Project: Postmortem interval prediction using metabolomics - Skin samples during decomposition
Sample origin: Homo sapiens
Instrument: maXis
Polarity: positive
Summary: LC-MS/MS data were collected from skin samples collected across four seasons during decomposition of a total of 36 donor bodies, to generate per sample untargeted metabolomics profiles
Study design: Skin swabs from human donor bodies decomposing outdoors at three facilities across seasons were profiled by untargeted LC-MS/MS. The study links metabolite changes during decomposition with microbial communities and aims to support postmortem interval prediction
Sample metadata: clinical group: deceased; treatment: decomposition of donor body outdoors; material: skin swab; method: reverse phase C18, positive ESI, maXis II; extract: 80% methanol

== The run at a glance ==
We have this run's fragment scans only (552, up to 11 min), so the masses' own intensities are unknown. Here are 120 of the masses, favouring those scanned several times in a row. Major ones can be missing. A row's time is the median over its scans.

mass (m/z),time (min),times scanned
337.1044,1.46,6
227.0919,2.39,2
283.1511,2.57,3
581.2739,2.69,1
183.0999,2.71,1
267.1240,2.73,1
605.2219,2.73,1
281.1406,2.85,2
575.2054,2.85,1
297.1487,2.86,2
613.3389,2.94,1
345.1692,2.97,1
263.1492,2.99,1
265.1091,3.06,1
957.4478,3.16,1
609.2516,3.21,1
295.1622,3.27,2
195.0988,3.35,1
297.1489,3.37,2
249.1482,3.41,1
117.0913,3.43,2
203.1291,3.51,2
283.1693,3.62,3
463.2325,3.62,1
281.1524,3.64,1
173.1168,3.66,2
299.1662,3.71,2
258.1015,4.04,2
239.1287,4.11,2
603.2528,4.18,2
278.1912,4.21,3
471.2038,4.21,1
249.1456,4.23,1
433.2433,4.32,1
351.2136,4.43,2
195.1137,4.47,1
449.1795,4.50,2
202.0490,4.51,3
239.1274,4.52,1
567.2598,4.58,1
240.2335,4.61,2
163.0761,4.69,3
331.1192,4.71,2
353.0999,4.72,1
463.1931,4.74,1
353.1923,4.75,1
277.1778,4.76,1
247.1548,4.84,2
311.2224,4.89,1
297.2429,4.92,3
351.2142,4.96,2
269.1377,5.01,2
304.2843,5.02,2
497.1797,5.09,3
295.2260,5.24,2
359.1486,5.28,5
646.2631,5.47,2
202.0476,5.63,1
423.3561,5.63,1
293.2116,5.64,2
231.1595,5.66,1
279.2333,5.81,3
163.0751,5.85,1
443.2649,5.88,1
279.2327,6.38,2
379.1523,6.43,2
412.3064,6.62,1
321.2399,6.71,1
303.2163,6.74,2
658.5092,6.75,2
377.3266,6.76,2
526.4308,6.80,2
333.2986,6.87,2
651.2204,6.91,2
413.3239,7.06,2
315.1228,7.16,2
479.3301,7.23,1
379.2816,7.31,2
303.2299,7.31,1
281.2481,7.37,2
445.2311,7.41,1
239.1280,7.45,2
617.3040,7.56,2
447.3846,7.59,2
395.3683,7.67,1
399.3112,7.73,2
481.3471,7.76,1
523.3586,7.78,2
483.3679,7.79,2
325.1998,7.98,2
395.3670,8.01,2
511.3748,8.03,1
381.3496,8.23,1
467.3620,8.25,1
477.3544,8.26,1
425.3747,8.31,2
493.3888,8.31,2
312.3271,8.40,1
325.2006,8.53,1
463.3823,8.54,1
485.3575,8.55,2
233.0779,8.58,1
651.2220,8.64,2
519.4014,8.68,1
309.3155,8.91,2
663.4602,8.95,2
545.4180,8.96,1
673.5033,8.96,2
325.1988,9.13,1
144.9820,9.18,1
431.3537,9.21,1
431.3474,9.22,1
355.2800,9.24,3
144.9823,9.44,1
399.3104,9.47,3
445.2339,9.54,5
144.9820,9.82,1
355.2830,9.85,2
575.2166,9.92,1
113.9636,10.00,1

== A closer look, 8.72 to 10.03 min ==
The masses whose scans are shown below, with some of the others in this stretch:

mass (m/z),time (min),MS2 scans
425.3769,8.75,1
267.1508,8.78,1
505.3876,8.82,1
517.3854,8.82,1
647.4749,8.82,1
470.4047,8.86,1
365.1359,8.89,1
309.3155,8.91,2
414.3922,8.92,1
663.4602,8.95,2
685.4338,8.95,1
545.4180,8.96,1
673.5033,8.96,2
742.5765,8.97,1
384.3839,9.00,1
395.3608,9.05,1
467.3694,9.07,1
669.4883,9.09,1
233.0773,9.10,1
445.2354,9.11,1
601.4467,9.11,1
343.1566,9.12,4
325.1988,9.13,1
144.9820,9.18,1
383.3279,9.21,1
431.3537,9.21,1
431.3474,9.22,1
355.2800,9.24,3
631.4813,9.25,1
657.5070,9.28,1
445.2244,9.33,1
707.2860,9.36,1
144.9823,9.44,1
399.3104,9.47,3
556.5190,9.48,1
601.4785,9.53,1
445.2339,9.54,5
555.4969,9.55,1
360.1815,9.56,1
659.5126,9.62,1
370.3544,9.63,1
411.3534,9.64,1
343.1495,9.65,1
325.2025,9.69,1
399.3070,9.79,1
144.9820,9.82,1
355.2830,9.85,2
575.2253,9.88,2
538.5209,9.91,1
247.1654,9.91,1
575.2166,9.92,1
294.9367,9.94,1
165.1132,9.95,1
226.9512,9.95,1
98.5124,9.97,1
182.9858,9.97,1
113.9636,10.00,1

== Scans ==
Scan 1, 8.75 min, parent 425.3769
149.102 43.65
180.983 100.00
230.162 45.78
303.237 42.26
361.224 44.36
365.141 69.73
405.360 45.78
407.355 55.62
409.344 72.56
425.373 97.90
Tentative composition C30H49O+. A better scan would help confirm this. Much of the strong signal is not assigned to this ion.

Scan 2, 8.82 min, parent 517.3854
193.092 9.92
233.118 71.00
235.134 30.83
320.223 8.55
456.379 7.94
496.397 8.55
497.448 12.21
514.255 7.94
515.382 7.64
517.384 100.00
C30H54NaO5+; most likely C30H54O5 as [M+Na]+. No structure assigned. A better scan would help confirm this. (p = 0.82).
Assigned peaks:
- 235.134: C14H19O3+
- 233.118: C14H17O3+

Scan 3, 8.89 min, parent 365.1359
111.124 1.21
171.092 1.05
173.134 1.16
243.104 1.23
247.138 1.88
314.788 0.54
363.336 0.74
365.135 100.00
Tentative composition C20H22NaO5+. This ion alone may not settle the call.

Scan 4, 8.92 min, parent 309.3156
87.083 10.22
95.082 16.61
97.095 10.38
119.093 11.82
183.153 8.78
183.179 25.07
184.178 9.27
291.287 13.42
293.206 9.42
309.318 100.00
Tentative composition C21H41O+. A better scan would help confirm this.

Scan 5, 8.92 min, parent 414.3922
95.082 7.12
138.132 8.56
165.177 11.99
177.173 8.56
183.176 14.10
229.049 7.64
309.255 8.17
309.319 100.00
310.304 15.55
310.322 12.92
C25H52NO3+; most likely C25H48O3 as [M+NH4]+. No structure assigned. A better scan would help confirm this. (p = 0.74).
Assigned peaks:
- 309.319: C21H41O+ loss of C4H11NO2
- 183.176: C12H23O+

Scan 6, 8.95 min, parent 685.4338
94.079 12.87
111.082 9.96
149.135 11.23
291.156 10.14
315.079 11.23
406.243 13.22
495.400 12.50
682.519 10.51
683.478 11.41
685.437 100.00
Tentative composition C42H63NaO4P+. This ion alone may not settle the call.

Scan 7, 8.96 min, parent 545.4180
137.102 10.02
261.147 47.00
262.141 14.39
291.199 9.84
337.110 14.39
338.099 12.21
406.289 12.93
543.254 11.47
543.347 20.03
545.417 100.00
Tentative composition C32H58NaO5+. This ion alone may not settle the call.

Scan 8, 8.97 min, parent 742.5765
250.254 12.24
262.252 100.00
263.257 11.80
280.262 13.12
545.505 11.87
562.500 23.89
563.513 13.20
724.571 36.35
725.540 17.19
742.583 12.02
Probably HexCer 36:2;O3, C42H79NO9, as [M+H]+. (p = 0.74).
Assigned peaks:
- 742.583: precursor
- 724.571: C42H78NO8+ loss of H2O
- 563.513: C40H67O+
- 545.505: C40H65+
- 280.262: C18H34NO+
- 262.252: C18H32N+
- 250.254: C17H32N+

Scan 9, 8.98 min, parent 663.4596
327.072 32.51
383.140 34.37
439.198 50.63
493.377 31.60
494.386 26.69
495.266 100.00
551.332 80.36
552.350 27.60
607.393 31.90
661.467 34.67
Ion formula C42H64O4P+; adduct and structure open. A better scan would help confirm this.

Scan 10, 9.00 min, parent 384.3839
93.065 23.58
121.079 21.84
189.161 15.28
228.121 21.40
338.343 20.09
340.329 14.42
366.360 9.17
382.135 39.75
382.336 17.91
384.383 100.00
Tentative composition C24H50NO2+. A better scan would help confirm this.

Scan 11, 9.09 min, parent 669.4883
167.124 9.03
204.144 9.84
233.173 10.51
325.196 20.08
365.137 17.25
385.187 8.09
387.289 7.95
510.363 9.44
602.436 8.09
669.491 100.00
Tentative composition C36H70NaO9+. This ion alone may not settle the call.

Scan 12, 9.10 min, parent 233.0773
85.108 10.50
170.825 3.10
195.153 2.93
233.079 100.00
Ion formula C11H14NaO4+; adduct and structure open. This ion alone may not settle the call.

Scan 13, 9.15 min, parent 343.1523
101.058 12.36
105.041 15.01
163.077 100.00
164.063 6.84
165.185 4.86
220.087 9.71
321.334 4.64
Ion formula C20H23O5+; adduct and structure open. A better scan would help confirm this. Much of the strong signal is not assigned to this ion.

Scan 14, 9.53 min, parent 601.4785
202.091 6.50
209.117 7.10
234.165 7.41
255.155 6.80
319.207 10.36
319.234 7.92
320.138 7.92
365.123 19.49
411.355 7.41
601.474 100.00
Tentative composition C36H66NaO5+. This ion alone may not settle the call.

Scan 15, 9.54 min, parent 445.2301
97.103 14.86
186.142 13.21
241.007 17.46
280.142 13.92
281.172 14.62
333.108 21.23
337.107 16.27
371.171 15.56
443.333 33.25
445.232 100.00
Tentative composition C20H39NaO7P+. A better scan would help confirm this.

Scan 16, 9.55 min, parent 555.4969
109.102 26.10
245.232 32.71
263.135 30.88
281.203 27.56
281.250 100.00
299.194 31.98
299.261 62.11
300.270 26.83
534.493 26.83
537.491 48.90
Tentative composition C34H67O5+. Much of the strong signal is not assigned to this ion.

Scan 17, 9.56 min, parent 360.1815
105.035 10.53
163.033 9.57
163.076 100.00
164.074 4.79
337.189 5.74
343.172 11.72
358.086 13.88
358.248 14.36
[M+NH4]+ of C20H22O5; a weak lead is Di(propylene glycol) dibenzoate, CC(COCC(C)OC(=O)c1ccccc1)OC(=O)c1ccccc1 or something close to it. (p = 0.63). Likely class: Benzene and substituted derivatives. A better scan would help confirm this.
Structure candidates for C20H22O5 [M+NH4]+, most likely first:
- Di(propylene glycol) dibenzoate, CC(COCC(C)OC(=O)c1ccccc1)OC(=O)c1ccccc1 (0.42)
- 2-(2-benzoyloxypropoxy)propyl benzoate, CC(COC(=O)c1ccccc1)OCC(C)OC(=O)c1ccccc1 (0.14)
- 2-(1-benzoyloxypropan-2-yloxy)propyl benzoate, CC(COC(=O)c1ccccc1)OC(C)COC(=O)c1ccccc1 (0.09)
- 3-(3-benzoyloxypropoxy)propyl benzoate, O=C(OCCCOCCCOC(=O)c1ccccc1)c1ccccc1 (0.07)
- something else (0.28)
Assigned peaks:
- 163.076: C10H11O2+ loss of C10H15NO3
- 105.035: C7H5O+

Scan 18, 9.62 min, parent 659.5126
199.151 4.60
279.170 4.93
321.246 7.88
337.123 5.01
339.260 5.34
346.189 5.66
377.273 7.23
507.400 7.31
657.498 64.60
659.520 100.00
Tentative composition C39H72NaO6+. A better scan would help confirm this.

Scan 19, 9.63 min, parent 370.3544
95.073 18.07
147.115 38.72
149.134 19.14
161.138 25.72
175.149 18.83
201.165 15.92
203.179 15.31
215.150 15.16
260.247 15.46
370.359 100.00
Tentative composition C27H45+. The selected precursor is its M+1 isotope peak.

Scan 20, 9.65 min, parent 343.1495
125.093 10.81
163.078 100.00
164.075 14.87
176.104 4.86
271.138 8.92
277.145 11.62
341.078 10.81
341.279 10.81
Tentative composition C20H23O5+. A better scan would help confirm this. Much of the strong signal is not assigned to this ion.

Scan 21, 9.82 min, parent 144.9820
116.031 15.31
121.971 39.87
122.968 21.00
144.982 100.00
Tentative composition C5H2N2NaS+. A better scan would help confirm this.

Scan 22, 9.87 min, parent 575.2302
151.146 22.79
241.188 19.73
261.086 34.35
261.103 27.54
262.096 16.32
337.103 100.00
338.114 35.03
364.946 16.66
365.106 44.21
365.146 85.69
Tentative composition C31H36NaO9+. A better scan would help confirm this.

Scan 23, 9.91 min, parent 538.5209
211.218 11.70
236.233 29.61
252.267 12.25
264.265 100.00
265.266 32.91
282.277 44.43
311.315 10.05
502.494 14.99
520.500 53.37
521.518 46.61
Tentative composition C34H68NO3+. Much of the strong signal is not assigned to this ion.

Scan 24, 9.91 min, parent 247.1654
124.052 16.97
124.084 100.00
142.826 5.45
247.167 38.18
Tentative composition C12H19N6+. A better scan would help confirm this. Much of the strong signal is not assigned to this ion.

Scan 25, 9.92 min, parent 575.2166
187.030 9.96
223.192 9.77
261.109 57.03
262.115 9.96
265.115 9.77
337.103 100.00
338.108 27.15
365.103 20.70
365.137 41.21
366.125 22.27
Tentative composition C31H36NaO9+. A better scan would help confirm this. (p = 0.72).
Assigned peaks:
- 261.109: C13H18NaO4+

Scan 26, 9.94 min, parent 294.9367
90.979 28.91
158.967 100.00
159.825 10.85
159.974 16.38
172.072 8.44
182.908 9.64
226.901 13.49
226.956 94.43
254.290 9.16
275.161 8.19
Reads as salt cluster ion. (p = 0.80)

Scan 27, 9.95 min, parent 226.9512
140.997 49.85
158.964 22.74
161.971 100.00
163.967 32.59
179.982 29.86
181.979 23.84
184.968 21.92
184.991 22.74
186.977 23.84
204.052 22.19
Reads as salt cluster ion. A better scan would help confirm this. (p = 0.78)

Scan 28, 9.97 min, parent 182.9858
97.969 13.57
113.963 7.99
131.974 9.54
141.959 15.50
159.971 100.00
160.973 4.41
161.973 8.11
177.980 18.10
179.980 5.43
Reads as inorganic or metal-containing ion. (p = 0.80)

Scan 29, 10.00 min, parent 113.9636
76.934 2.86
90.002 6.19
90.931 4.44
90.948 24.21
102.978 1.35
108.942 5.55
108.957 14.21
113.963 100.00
Reads as inorganic or metal-containing ion. (p = 0.80)

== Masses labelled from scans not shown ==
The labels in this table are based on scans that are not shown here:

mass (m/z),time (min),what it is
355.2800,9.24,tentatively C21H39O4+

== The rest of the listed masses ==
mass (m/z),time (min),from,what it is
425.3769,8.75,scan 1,tentatively C30H49O+ (the spectrum may be mixed)
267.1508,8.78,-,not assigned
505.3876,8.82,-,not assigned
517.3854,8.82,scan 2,probably C30H54O5 [M+Na]+
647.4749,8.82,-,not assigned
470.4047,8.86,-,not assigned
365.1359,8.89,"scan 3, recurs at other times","tentatively C20H22NaO5+ (perhaps background, or a peak's tail)"
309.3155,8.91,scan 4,tentatively C21H41O+
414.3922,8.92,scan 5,probably C25H48O3 [M+NH4]+
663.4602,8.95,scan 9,probably C42H64O4P+
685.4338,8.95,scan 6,tentatively C42H63NaO4P+
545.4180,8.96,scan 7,tentatively C32H58NaO5+
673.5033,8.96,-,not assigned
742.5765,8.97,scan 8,"likely HexCer 36:2;O3, C42H79NO9 [M+H]+"
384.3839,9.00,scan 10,tentatively C24H50NO2+
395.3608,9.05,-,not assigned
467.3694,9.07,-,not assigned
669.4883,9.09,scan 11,tentatively C36H70NaO9+
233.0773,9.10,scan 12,probably C11H14NaO4+
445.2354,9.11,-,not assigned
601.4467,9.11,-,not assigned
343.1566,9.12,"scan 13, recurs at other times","probably C20H23O5+ (the spectrum may be mixed) (perhaps background, or a peak's tail)"
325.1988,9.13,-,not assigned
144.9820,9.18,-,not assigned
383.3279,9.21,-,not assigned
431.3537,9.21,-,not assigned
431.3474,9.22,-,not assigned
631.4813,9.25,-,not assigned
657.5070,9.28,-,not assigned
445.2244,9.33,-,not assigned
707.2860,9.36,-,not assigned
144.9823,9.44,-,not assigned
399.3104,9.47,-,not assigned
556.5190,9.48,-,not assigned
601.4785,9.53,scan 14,tentatively C36H66NaO5+
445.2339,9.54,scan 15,tentatively C20H39NaO7P+
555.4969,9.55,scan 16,tentatively C34H67O5+ (the spectrum may be mixed)
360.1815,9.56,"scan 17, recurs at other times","tentatively Di(propylene glycol) dibenzoate or an isomer, C20H22O5 [M+NH4]+, usually a lab contaminant (perhaps background, or a peak's tail)"
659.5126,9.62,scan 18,tentatively C39H72NaO6+
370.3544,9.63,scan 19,perhaps an isotope peak of C27H45+
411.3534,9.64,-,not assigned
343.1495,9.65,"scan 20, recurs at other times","tentatively C20H23O5+ (the spectrum may be mixed) (perhaps background, or a peak's tail)"
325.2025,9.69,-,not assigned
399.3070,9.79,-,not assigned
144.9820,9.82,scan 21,tentatively C5H2N2NaS+
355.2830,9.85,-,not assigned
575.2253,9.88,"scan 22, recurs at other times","tentatively C31H36NaO9+ (perhaps background, or a peak's tail)"
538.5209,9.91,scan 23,tentatively C34H68NO3+ (the spectrum may be mixed)
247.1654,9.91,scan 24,tentatively C12H19N6+ (the spectrum may be mixed)
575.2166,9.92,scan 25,tentatively C31H36NaO9+
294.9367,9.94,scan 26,probably a salt cluster ion
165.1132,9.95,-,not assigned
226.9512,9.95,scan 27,probably a salt cluster ion
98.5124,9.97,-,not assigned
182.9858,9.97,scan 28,probably an inorganic or metal-containing ion
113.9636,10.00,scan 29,probably an inorganic or metal-containing ion